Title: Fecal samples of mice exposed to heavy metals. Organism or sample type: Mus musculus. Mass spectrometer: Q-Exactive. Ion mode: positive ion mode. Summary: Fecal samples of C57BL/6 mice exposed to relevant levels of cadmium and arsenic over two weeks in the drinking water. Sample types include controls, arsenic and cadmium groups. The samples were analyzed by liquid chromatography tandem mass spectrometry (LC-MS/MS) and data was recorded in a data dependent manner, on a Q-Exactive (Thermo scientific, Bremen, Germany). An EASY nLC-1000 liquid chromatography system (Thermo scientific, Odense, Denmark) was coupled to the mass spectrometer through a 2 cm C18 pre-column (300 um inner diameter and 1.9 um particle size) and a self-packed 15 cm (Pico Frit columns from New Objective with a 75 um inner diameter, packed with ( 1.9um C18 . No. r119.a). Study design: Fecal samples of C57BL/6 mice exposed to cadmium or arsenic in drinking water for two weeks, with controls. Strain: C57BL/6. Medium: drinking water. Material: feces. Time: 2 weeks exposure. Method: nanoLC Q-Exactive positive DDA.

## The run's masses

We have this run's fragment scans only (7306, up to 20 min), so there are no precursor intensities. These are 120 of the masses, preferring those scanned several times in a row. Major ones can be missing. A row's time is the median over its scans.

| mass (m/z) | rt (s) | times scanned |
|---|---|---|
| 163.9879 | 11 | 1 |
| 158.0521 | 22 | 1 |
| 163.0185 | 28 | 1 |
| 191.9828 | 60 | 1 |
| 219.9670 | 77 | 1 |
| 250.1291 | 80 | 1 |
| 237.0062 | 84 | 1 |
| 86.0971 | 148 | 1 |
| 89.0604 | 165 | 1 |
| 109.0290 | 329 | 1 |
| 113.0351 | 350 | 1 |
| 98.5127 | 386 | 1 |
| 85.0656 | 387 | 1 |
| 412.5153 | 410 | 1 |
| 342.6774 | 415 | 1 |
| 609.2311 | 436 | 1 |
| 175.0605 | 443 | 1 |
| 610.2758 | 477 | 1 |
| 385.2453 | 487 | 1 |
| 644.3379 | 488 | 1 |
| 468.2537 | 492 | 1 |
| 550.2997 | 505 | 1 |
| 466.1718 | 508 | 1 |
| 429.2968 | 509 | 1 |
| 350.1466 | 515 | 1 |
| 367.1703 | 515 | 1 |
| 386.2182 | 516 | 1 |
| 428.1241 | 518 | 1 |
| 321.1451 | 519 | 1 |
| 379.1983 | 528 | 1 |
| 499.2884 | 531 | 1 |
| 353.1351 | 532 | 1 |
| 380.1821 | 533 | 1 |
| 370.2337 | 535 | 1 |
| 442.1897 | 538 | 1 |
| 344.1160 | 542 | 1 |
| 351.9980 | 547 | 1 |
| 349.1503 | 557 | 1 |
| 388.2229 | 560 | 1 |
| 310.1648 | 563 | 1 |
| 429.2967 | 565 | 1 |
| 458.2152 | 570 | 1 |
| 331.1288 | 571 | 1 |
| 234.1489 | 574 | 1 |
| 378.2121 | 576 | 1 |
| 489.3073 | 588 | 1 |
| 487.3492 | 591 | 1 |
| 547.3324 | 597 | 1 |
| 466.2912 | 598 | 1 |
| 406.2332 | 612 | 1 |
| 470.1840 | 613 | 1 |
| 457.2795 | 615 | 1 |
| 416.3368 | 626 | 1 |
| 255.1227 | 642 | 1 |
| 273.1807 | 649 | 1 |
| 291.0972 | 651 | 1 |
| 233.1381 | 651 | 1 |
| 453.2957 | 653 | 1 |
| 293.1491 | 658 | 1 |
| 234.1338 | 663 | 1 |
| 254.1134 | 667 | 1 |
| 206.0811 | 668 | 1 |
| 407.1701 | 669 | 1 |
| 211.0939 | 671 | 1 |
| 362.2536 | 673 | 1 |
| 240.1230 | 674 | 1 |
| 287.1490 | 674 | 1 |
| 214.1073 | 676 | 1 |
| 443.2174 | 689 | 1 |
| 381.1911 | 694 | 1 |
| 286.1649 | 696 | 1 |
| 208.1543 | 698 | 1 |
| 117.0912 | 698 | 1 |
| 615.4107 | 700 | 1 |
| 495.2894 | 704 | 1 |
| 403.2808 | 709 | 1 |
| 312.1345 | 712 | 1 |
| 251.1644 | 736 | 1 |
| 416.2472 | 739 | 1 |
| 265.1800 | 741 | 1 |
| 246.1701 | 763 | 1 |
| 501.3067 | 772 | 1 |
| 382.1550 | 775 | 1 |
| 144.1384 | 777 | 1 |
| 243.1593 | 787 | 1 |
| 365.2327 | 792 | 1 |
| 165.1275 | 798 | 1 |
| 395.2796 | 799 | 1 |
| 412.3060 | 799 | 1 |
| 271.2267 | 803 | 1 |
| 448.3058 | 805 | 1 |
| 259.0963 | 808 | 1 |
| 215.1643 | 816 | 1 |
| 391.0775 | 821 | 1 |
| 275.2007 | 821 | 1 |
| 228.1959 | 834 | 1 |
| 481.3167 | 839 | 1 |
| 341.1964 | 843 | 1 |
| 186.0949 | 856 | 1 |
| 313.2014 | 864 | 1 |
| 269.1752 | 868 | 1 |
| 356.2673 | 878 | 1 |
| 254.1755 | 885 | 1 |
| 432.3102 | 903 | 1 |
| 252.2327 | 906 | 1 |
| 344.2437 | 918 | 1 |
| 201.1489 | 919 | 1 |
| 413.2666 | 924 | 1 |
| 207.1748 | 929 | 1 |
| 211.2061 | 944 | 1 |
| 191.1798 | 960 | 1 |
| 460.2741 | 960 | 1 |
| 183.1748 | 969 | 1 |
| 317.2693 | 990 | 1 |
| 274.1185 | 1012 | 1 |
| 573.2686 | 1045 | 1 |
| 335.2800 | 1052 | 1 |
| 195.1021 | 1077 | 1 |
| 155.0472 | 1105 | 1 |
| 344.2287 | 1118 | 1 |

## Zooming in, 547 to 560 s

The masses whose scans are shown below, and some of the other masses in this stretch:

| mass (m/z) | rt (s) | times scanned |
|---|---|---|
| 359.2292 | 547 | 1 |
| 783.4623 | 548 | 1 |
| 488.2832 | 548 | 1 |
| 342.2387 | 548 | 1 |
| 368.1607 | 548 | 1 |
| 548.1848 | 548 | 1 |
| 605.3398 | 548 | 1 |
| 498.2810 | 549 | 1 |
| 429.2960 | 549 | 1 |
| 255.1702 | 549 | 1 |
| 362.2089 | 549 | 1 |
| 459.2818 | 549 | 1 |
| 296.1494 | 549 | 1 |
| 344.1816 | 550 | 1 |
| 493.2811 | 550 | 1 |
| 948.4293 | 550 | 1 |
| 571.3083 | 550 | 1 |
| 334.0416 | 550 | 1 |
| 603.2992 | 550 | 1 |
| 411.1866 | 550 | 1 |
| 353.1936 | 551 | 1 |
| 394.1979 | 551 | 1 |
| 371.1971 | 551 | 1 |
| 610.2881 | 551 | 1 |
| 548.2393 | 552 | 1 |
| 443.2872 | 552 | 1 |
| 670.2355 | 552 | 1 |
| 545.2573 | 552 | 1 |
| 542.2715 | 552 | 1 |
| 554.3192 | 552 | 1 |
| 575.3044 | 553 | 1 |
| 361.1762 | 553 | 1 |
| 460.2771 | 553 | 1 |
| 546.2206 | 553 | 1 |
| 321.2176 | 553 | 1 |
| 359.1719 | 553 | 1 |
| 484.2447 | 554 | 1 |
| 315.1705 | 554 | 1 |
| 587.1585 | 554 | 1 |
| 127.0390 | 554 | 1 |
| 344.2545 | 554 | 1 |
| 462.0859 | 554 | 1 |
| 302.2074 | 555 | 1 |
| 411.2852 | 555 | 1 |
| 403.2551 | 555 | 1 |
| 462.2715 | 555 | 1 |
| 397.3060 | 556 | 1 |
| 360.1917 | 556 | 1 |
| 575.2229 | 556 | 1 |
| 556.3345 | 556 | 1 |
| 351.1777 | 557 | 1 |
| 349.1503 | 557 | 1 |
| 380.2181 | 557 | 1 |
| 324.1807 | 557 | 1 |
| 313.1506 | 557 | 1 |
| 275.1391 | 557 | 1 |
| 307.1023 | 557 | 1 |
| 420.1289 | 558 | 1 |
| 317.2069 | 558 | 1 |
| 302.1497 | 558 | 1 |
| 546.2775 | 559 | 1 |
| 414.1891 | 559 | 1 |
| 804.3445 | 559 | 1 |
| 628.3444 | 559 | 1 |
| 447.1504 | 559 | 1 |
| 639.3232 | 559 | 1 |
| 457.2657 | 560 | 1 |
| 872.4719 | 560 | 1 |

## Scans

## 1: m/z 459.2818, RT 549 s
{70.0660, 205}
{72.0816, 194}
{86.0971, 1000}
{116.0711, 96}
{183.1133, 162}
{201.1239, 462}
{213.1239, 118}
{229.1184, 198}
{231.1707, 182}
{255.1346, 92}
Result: Likely formula C21H38N4O7 ([M+H]+, ion C21H39N4O7+). (p = 0.96). Class: Polypeptides.
Peaks:
  255.1346 = C12H19N2O4+
  231.1707 = C11H23N2O3+
  229.1184 = C10H17N2O4+
  213.1239 = C10H17N2O3+
  201.1239 = C9H17N2O3+
  183.1133 = C9H15N2O2+
  116.0711 = C5H10NO2+
  86.0971 = C5H12N+
  72.0816 = C4H10N+
  70.0660 = C4H8N+
Ranked candidates for C21H38N4O7 [M+H]+:
  CC(C)CC(NC(=O)C(NC(=O)C(N)CCC(=O)O)C(C)C)C(=O)NC(C(=O)O)C(C)C (in silico) (0.16)
  something else (0.84)

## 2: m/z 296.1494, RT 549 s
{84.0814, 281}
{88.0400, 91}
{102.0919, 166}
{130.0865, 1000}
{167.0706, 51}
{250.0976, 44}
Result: Likely formula C15H21NO5 ([M+H]+, ion C15H22NO5+). (p = 0.83). Class: Carboxylic acids and derivatives.
Peaks:
  167.0706 = C9H11O3+
  130.0865 = C6H12NO2+
  102.0919 = C5H12NO+
  88.0400 = C3H6NO2+
  84.0814 = C5H10N+
Ranked candidates for C15H21NO5 [M+H]+:
  CCCCNC(CC(=O)c1ccc(O)c(OC)c1)C(=O)O (in silico) (0.13)
  something else (0.87)

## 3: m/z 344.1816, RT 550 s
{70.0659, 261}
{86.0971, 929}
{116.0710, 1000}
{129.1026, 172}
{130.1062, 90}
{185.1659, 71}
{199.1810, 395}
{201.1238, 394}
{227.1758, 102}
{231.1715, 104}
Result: Likely formula C15H25N3O6 ([M+H]+, ion C15H26N3O6+). (p = 0.98). Class: Carboxylic acids and derivatives.
Peaks:
  231.1715 = C11H23N2O3+
  227.1758 = C12H23N2O2+
  201.1238 = C9H17N2O3+
  199.1810 = C11H23N2O+
  185.1659 = C10H21N2O+
  129.1026 = C6H13N2O+
  116.0710 = C5H10NO2+
  86.0971 = C5H12N+
  70.0659 = C4H8N+
Ranked candidates for C15H25N3O6 [M+H]+:
  Asp-Ile-Pro, CCC(C)C(NC(=O)C(N)CC(=O)O)C(=O)N1CCCC1C(=O)O (0.11)
  something else (0.89)

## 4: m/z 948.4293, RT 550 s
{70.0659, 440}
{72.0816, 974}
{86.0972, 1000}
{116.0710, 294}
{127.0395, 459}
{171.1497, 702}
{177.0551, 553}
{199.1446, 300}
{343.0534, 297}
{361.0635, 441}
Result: Small ions: 116.0710 C5H10NO2+, 86.0972 C5H12N+, 72.0816 C4H10N+, 70.0659 C4H8N+. Often a marker: 70.0659 (proline immonium); isomers are possible. No confident formula. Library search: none.

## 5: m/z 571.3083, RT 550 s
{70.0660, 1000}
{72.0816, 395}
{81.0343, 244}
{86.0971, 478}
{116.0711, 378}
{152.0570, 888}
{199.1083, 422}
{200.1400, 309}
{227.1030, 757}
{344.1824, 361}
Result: Likely formula C25H42N6O9 ([M+H]+, ion C25H43N6O9+). (p = 0.87). Class: Polypeptides. A better scan would help confirm this.
Peaks:
  344.1824 = C15H26N3O6+
  227.1030 = C10H15N2O4+
  200.1400 = C9H18N3O2+
  199.1083 = C9H15N2O3+
  152.0570 = C5H6N5O+
  116.0711 = C5H10NO2+
  86.0971 = C5H12N+
  81.0343 = C5H5O+
  72.0816 = C4H10N+
  70.0660 = C4H8N+

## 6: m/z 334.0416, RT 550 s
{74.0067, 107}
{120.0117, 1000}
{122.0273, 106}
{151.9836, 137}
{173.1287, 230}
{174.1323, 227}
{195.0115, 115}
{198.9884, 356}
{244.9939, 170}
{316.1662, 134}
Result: Likely formula C12H15NO6S2 ([M+H]+, ion C12H16NO6S2+). (p = 0.93). Class: Carboxylic acids and derivatives.
Peaks:
  244.9939 = C9H9O4S2+
  198.9884 = C8H7O2S2+
  195.0115 = C9H7O3S+
  151.9836 = C3H6NO2S2+
  122.0273 = C3H8NO2S+
  120.0117 = C3H6NO2S+
  74.0067 = C2H4NS+
Ranked candidates for C12H15NO6S2 [M+H]+:
  NC(CSSC(Cc1ccc(O)c(O)c1)C(=O)O)C(=O)O (in silico) (0.19)
  something else (0.81)

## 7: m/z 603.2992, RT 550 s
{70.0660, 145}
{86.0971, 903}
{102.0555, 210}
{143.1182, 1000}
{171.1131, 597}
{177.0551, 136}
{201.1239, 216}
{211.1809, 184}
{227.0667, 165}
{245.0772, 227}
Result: Likely formula C25H42N6O11 ([M+H]+, ion C25H43N6O11+). (p = 0.98). Class: Carboxylic acids and derivatives.
Peaks:
  245.0772 = C9H13N2O6+
  227.0667 = C9H11N2O5+
  211.1809 = C12H23N2O+
  201.1239 = C9H17N2O3+
  177.0551 = C10H9O3+
  171.1131 = C8H15N2O2+
  143.1182 = C7H15N2O+
  102.0555 = C4H8NO2+
  86.0971 = C5H12N+
  70.0660 = C4H8N+

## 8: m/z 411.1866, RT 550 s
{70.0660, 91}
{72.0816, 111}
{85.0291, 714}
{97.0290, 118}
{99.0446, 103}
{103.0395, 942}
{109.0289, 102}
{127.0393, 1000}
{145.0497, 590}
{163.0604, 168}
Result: Likely formula C17H30O11 ([M+H]+, ion C17H31O11+). (p = 0.95). Class: Saccharolipids.
Peaks:
  163.0604 = C6H11O5+
  145.0497 = C6H9O4+
  127.0393 = C6H7O3+
  109.0289 = C6H5O2+
  103.0395 = C4H7O3+
  99.0446 = C5H7O2+
  97.0290 = C5H5O2+
  85.0291 = C4H5O2+
Ranked candidates for C17H30O11 [M+H]+:
  CC(O)CC(C)OC1OC(COC(=O)CC(C)(O)CC(=O)O)C(O)C(O)C1O (in silico) (0.13)
  something else (0.87)

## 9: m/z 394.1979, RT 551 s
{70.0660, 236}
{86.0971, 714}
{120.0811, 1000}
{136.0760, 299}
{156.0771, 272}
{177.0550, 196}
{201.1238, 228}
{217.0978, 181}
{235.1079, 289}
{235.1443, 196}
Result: [M+H]+ of C19H27N3O6; a weak lead is Leu-Asp-Phe, CC(C)CC(N)C(=O)NC(CC(=O)O)C(=O)NC(Cc1ccccc1)C(=O)O or something close to it. (p = 0.52).
Peaks:
  235.1443 = C13H19N2O2+
  235.1079 = C12H15N2O3+
  217.0978 = C12H13N2O2+
  201.1238 = C9H17N2O3+
  177.0550 = C10H9O3+
  156.0771 = C6H10N3O2+
  136.0760 = C8H10NO+
  120.0811 = C8H10N+
  86.0971 = C5H12N+
  70.0660 = C4H8N+

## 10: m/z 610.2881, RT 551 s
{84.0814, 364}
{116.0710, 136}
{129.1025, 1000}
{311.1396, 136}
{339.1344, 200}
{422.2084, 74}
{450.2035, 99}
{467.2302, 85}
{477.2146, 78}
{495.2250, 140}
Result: Likely formula C31H39N5O8 ([M+H]+, ion C31H40N5O8+). (p = 0.97). Class: Carboxylic acids and derivatives.
Peaks:
  495.2250 = C26H31N4O6+
  477.2146 = C26H29N4O5+
  467.2302 = C25H31N4O5+
  450.2035 = C25H28N3O5+
  422.2084 = C24H28N3O4+
  339.1344 = C19H19N2O4+
  311.1396 = C18H19N2O3+
  129.1025 = C6H13N2O+
  116.0710 = C5H10NO2+
  84.0814 = C5H10N+

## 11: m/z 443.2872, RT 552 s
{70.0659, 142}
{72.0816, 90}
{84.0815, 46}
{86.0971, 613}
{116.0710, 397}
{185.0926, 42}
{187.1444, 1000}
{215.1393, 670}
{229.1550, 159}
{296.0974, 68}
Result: Likely formula C21H38N4O6 ([M+H]+, ion C21H39N4O6+). (p = 0.98).
Peaks:
  229.1550 = C11H21N2O3+
  215.1393 = C10H19N2O3+
  187.1444 = C9H19N2O2+
  185.0926 = C8H13N2O3+
  116.0710 = C5H10NO2+
  86.0971 = C5H12N+
  84.0815 = C5H10N+
  72.0816 = C4H10N+
  70.0659 = C4H8N+
Ranked candidates for C21H38N4O6 [M+H]+:
  CCC(C)C(NC(=O)C(N)C(C)O)C(=O)NC(C(=O)N1CCCC1C(=O)O)C(C)CC (in silico) (0.07)
  CCC(C)C(NC(=O)C(N)C(C)O)C(=O)NC(CC(C)C)C(=O)N1CCCC1C(=O)O (in silico) (0.04)
  something else (0.89)

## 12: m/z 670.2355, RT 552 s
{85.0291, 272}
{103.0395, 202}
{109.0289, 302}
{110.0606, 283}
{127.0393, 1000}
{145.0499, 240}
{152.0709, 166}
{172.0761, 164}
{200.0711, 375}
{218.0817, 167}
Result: Best ion formula, uncertain: C30H40NO16+. (p = 0.85).
Peaks:
  218.0817 = C12H12NO3+
  200.0711 = C12H10NO2+
  172.0761 = C11H10NO+
  152.0709 = C8H10NO2+
  145.0499 = C6H9O4+
  127.0393 = C6H7O3+
  109.0289 = C6H5O2+
  103.0395 = C4H7O3+
  85.0291 = C4H5O2+

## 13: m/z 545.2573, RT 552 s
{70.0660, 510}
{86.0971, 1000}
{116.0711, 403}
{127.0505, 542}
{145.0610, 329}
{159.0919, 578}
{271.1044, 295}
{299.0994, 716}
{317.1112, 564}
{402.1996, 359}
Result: Likely formula C22H36N6O10 ([M+H]+, ion C22H37N6O10+). (p = 0.96).
Peaks:
  402.1996 = C16H28N5O7+
  317.1112 = C11H17N4O7+
  159.0919 = C10H11N2+
  145.0610 = C5H9N2O3+
  127.0505 = C5H7N2O2+
  116.0711 = C5H10NO2+
  86.0971 = C5H12N+
  70.0660 = C4H8N+

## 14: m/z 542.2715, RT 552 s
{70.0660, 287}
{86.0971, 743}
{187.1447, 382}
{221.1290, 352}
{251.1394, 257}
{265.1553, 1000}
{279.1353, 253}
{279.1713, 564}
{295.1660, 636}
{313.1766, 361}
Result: Likely formula C25H39N3O10 ([M+H]+, ion C25H40N3O10+). (p = 0.93). Class: Carboxylic acids and derivatives.
Peaks:
  313.1766 = C15H25N2O5+
  295.1660 = C15H23N2O4+
  279.1713 = C15H23N2O3+
  279.1353 = C14H19N2O4+
  265.1553 = C14H21N2O3+
  251.1394 = C13H19N2O3+
  221.1290 = C12H17N2O2+
  187.1447 = C9H19N2O2+
  86.0971 = C5H12N+
  70.0660 = C4H8N+
Ranked candidates for C25H39N3O10 [M+H]+:
  CC(C)CC(NC(=O)C(NCC(=O)C(O)C(O)C(O)CO)C(C)O)C(=O)NC(Cc1ccccc1)C(=O)O (in silico) (0.16)
  CCC(C)C(NC(=O)C(NCC(=O)C(O)C(O)C(O)CO)C(C)O)C(=O)NC(Cc1ccccc1)C(=O)O (in silico) (0.03)
  something else (0.81)

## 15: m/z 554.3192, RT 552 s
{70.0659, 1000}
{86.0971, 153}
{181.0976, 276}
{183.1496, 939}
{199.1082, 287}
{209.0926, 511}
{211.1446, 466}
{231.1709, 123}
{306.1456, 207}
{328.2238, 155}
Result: Likely formula C26H43N5O8 ([M+H]+, ion C26H44N5O8+). (p = 0.99). Class: Polypeptides.
Peaks:
  328.2238 = C16H30N3O4+
  306.1456 = C15H20N3O4+
  231.1709 = C11H23N2O3+
  211.1446 = C11H19N2O2+
  209.0926 = C10H13N2O3+
  199.1082 = C9H15N2O3+
  183.1496 = C10H19N2O+
  181.0976 = C9H13N2O2+
  86.0971 = C5H12N+
  70.0659 = C4H8N+

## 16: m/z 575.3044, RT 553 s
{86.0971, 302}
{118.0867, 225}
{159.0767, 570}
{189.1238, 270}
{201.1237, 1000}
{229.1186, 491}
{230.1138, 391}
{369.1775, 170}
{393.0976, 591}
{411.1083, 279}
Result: Likely formula C24H42N6O10 ([M+H]+, ion C24H43N6O10+). (p = 0.94).
Peaks:
  230.1138 = C9H16N3O4+
  229.1186 = C10H17N2O4+
  201.1237 = C9H17N2O3+
  189.1238 = C8H17N2O3+
  159.0767 = C6H11N2O3+
  118.0867 = C5H12NO2+
  86.0971 = C5H12N+

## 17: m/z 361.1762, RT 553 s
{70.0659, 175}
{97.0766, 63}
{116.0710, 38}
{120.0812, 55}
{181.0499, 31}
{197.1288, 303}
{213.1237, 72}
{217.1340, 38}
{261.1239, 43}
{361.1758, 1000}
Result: Best ion formula, uncertain: C19H25N2O5+. (p = 0.57).
Peaks:
  361.1758 = C19H25N2O5+ precursor
  261.1239 = C14H17N2O3+
  217.1340 = C13H17N2O+
  213.1237 = C10H17N2O3+
  197.1288 = C10H17N2O2+
  181.0499 = C9H9O4+
  120.0812 = C8H10N+
  116.0710 = C5H10NO2+
  97.0766 = C5H9N2+
  70.0659 = C4H8N+

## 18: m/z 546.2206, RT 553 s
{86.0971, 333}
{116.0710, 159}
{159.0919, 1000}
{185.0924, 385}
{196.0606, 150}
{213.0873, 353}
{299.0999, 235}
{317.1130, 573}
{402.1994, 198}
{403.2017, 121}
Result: Likely formula C25H31N5O9 ([M+H]+, ion C25H32N5O9+). (p = 0.99).
Peaks:
  299.0999 = C11H15N4O6+
  213.0873 = C9H13N2O4+
  196.0606 = C9H10NO4+
  185.0924 = C8H13N2O3+
  159.0919 = C10H11N2+
  116.0710 = C5H10NO2+
  86.0971 = C5H12N+
Ranked candidates for C25H31N5O9 [M+H]+:
  NC(CC(=O)O)C(=O)N1CCCC1C(=O)NC(Cc1c[nH]c2ccccc12)C(=O)NC(CCC(=O)O)C(=O)O (in silico) (0.12)
  something else (0.88)

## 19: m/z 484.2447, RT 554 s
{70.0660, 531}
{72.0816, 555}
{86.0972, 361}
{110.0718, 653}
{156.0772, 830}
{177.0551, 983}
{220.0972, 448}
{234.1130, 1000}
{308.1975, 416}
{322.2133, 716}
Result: Composition C26H34N3O6+; not identified further. (p = 1.00).
Peaks:
  322.2133 = C17H28N3O3+
  308.1975 = C16H26N3O3+
  234.1130 = C13H16NO3+
  220.0972 = C12H14NO3+
  177.0551 = C10H9O3+
  156.0772 = C6H10N3O2+
  110.0718 = C5H8N3+
  86.0972 = C5H12N+
  72.0816 = C4H10N+
  70.0660 = C4H8N+

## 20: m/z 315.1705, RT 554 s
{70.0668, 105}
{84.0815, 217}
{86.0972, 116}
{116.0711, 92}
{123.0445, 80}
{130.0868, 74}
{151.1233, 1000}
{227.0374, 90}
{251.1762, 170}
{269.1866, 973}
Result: Small ions: 151.1233 C9H15N2+, 116.0711 C5H10NO2+, 86.0972 C5H12N+, 84.0815 C5H10N+. Often a marker: 84.0815 (lysine or pipecolate immonium); isomers are possible. No confident formula. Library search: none.

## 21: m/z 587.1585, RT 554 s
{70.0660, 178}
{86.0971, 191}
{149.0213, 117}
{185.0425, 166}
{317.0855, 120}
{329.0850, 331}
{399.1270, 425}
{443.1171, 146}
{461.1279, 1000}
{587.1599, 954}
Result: Small ions: 86.0971 C5H12N+, 70.0660 C4H8N+. Often a marker: 86.0971 (leucine or isoleucine immonium), 70.0660 (proline immonium); isomers are possible. No confident formula. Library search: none.

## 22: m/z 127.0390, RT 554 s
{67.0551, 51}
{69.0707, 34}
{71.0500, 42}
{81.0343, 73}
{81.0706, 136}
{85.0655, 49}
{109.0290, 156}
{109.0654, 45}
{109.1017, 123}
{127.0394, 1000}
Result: Composition C6H7O3+; not identified further. Possibly formed in the source.

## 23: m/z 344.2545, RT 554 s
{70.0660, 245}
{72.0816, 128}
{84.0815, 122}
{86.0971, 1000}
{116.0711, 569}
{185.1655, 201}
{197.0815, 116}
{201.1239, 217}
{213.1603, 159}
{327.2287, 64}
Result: Likely formula C17H33N3O4 ([M+H]+, ion C17H34N3O4+). (p = 0.95).
Peaks:
  327.2287 = C17H31N2O4+
  213.1603 = C11H21N2O2+
  201.1239 = C9H17N2O3+
  185.1655 = C10H21N2O+
  116.0711 = C5H10NO2+
  86.0971 = C5H12N+
  84.0815 = C5H10N+
  72.0816 = C4H10N+
  70.0660 = C4H8N+

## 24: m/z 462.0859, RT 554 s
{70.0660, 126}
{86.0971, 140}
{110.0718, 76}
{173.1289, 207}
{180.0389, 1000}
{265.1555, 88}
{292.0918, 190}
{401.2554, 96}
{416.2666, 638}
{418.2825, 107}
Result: Small ions: 86.0971 C5H12N+, 70.0660 C4H8N+. No confident formula. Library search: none.

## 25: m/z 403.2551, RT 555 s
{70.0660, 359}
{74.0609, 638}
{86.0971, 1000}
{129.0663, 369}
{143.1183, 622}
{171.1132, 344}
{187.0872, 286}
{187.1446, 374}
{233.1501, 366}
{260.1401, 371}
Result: Likely formula C18H34N4O6 ([M+H]+, ion C18H35N4O6+). (p = 0.93).
Peaks:
  233.1501 = C10H21N2O4+
  187.1446 = C9H19N2O2+
  187.0872 = C11H11N2O+
  171.1132 = C8H15N2O2+
  143.1183 = C7H15N2O+
  129.0663 = C5H9N2O2+
  86.0971 = C5H12N+
  74.0609 = C3H8NO+
  70.0660 = C4H8N+

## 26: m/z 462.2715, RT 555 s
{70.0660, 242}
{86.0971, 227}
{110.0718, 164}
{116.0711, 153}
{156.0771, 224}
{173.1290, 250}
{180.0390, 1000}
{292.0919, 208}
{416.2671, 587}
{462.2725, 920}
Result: Neutral losses: CH2O2 to 416.2671. Small ions: 156.0771 C6H10N3O2+, 116.0711 C5H10NO2+, 86.0971 C5H12N+, 70.0660 C4H8N+. Often a marker: 86.0971 (leucine or isoleucine immonium), 70.0660 (proline immonium); isomers are possible. No confident formula. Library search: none.

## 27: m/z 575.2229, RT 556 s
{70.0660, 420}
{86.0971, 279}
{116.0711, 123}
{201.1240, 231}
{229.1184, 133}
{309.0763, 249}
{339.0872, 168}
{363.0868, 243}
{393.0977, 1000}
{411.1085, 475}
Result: Small ions: 116.0711 C5H10NO2+, 86.0971 C5H12N+, 70.0660 C4H8N+. Often a marker: 70.0660 (proline immonium); isomers are possible. No confident formula. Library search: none.

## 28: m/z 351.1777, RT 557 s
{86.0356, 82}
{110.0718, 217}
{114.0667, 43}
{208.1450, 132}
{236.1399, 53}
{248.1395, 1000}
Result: No confident formula. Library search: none.

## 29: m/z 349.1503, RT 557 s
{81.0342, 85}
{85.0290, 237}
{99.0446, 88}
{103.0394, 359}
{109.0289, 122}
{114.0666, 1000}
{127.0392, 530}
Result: Composition C15H25O9+; not identified further. (p = 1.00).
Peaks:
  127.0392 = C6H7O3+
  109.0289 = C6H5O2+
  103.0394 = C4H7O3+
  99.0446 = C5H7O2+
  85.0290 = C4H5O2+
  81.0342 = C5H5O+

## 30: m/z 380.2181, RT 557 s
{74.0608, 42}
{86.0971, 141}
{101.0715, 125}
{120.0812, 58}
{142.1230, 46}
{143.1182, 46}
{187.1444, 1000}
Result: Likely formula C19H29N3O5 ([M+H]+, ion C19H30N3O5+). (p = 1.00). Class: Polypeptides.
Peaks:
  187.1444 = C9H19N2O2+
  143.1182 = C7H15N2O+
  142.1230 = C8H16NO+
  120.0812 = C8H10N+
  101.0715 = C4H9N2O+
  86.0971 = C5H12N+
  74.0608 = C3H8NO+
Ranked candidates for C19H29N3O5 [M+H]+:
  Thr-Ile-Phe, CCC(C)C(NC(=O)C(N)C(C)O)C(=O)NC(Cc1ccccc1)C(=O)O (0.44)
  Thr-Leu-Phe, CC(C)CC(NC(=O)C(N)C(C)O)C(=O)NC(Cc1ccccc1)C(=O)O (0.07)
  something else (0.49)

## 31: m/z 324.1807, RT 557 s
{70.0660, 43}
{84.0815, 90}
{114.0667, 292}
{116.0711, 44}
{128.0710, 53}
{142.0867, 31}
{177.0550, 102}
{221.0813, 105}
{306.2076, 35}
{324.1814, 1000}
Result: Best ion formula, uncertain: C17H26NO5+. (p = 0.57).
Peaks:
  324.1814 = C17H26NO5+ precursor
  221.0813 = C12H13O4+
  177.0550 = C10H9O3+
  142.0867 = C7H12NO2+
  128.0710 = C6H10NO2+
  84.0815 = C5H10N+
  70.0660 = C4H8N+

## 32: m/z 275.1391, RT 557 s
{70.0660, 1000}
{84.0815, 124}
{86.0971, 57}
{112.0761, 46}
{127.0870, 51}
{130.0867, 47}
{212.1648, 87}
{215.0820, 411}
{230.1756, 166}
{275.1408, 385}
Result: Likely formula C15H18N2O3 ([M+H]+, ion C15H19N2O3+). (p = 0.76). Class: Carboxylic acids and derivatives.
Peaks:
  275.1408 = C15H19N2O3+ precursor
  215.0820 = C12H11N2O2+
  130.0867 = C6H12NO2+
  127.0870 = C6H11N2O+
  112.0761 = C6H10NO+
  86.0971 = C5H12N+
  84.0815 = C5H10N+
  70.0660 = C4H8N+

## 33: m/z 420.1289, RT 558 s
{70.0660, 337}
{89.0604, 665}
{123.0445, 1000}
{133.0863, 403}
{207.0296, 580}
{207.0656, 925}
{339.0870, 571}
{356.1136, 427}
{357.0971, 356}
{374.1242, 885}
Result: Best ion formula, uncertain: C20H22NO9+. (p = 0.63).
Peaks:
  374.1242 = C19H20NO7+
  357.0971 = C19H17O7+
  356.1136 = C19H18NO6+
  339.0870 = C19H15O6+
  207.0656 = C11H11O4+
  207.0296 = C10H7O5+
  133.0863 = C6H13O3+
  123.0445 = C7H7O2+
  89.0604 = C4H9O2+
  70.0660 = C4H8N+

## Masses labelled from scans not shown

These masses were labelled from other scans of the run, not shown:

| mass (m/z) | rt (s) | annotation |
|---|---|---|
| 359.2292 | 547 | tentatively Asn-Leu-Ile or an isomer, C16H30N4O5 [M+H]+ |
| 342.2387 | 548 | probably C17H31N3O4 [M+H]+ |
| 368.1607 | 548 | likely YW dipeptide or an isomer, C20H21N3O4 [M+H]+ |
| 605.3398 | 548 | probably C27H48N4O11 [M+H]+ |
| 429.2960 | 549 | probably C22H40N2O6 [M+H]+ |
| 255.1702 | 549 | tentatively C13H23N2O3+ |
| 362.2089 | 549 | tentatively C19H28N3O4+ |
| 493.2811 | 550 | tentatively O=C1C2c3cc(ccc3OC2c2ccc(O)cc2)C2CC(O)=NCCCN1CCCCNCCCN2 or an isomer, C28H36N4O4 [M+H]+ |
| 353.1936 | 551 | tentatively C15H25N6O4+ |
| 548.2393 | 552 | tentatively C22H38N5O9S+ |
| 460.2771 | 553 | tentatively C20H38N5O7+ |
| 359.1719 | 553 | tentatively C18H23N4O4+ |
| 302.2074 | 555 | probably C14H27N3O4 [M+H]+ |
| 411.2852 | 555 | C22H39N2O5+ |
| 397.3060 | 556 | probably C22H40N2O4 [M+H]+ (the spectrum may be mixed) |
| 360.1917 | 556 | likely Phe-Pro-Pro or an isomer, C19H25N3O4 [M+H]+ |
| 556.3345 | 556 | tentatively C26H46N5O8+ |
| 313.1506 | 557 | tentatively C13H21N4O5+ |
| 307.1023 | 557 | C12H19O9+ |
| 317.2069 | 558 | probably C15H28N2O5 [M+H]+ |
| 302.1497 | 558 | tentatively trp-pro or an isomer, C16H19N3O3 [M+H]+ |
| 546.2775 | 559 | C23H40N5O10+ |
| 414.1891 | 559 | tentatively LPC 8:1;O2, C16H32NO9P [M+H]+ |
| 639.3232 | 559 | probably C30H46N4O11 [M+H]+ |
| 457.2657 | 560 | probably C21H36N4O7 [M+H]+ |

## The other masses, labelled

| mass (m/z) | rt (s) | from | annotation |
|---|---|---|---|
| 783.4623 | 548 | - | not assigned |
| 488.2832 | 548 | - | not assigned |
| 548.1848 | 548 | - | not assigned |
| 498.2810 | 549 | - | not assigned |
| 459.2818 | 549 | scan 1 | probably C21H38N4O7 [M+H]+ |
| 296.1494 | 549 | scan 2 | probably C15H21NO5 [M+H]+ |
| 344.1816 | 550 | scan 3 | probably C15H25N3O6 [M+H]+ |
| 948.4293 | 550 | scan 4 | not assigned |
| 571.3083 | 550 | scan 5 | probably C25H42N6O9 [M+H]+ |
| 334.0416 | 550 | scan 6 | probably C12H15NO6S2 [M+H]+ |
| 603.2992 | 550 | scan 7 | probably C25H42N6O11 [M+H]+ |
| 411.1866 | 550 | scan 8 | probably C17H30O11 [M+H]+ |
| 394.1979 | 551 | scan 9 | tentatively Leu-Asp-Phe or an isomer, C19H27N3O6 [M+H]+ |
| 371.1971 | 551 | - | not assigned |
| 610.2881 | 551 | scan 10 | probably C31H39N5O8 [M+H]+ |
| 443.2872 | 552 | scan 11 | probably C21H38N4O6 [M+H]+ |
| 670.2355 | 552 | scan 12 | tentatively C30H40NO16+ |
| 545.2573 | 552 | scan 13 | probably C22H36N6O10 [M+H]+ |
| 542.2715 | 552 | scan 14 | probably C25H39N3O10 [M+H]+ |
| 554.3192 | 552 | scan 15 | probably C26H43N5O8 [M+H]+ |
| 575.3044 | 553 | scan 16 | probably C24H42N6O10 [M+H]+ |
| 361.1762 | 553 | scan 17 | tentatively C19H25N2O5+ |
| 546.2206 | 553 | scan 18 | probably C25H31N5O9 [M+H]+ |
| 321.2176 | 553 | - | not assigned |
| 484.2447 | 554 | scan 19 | C26H34N3O6+ |
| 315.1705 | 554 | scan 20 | not assigned |
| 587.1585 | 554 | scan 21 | not assigned |
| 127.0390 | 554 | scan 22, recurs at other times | probably C6H7O3+ (perhaps background, or a peak's tail) |
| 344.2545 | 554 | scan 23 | probably C17H33N3O4 [M+H]+ |
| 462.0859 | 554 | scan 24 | not assigned |
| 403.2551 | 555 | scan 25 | probably C18H34N4O6 [M+H]+ |
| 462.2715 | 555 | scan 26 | not assigned |
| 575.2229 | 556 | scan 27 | not assigned |
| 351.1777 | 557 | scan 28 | not assigned |
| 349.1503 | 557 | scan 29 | C15H25O9+ |
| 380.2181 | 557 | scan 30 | probably C19H29N3O5 [M+H]+ |
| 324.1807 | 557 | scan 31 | tentatively C17H26NO5+ |
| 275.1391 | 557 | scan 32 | probably C15H18N2O3 [M+H]+ |
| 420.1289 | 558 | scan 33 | tentatively C20H22NO9+ |
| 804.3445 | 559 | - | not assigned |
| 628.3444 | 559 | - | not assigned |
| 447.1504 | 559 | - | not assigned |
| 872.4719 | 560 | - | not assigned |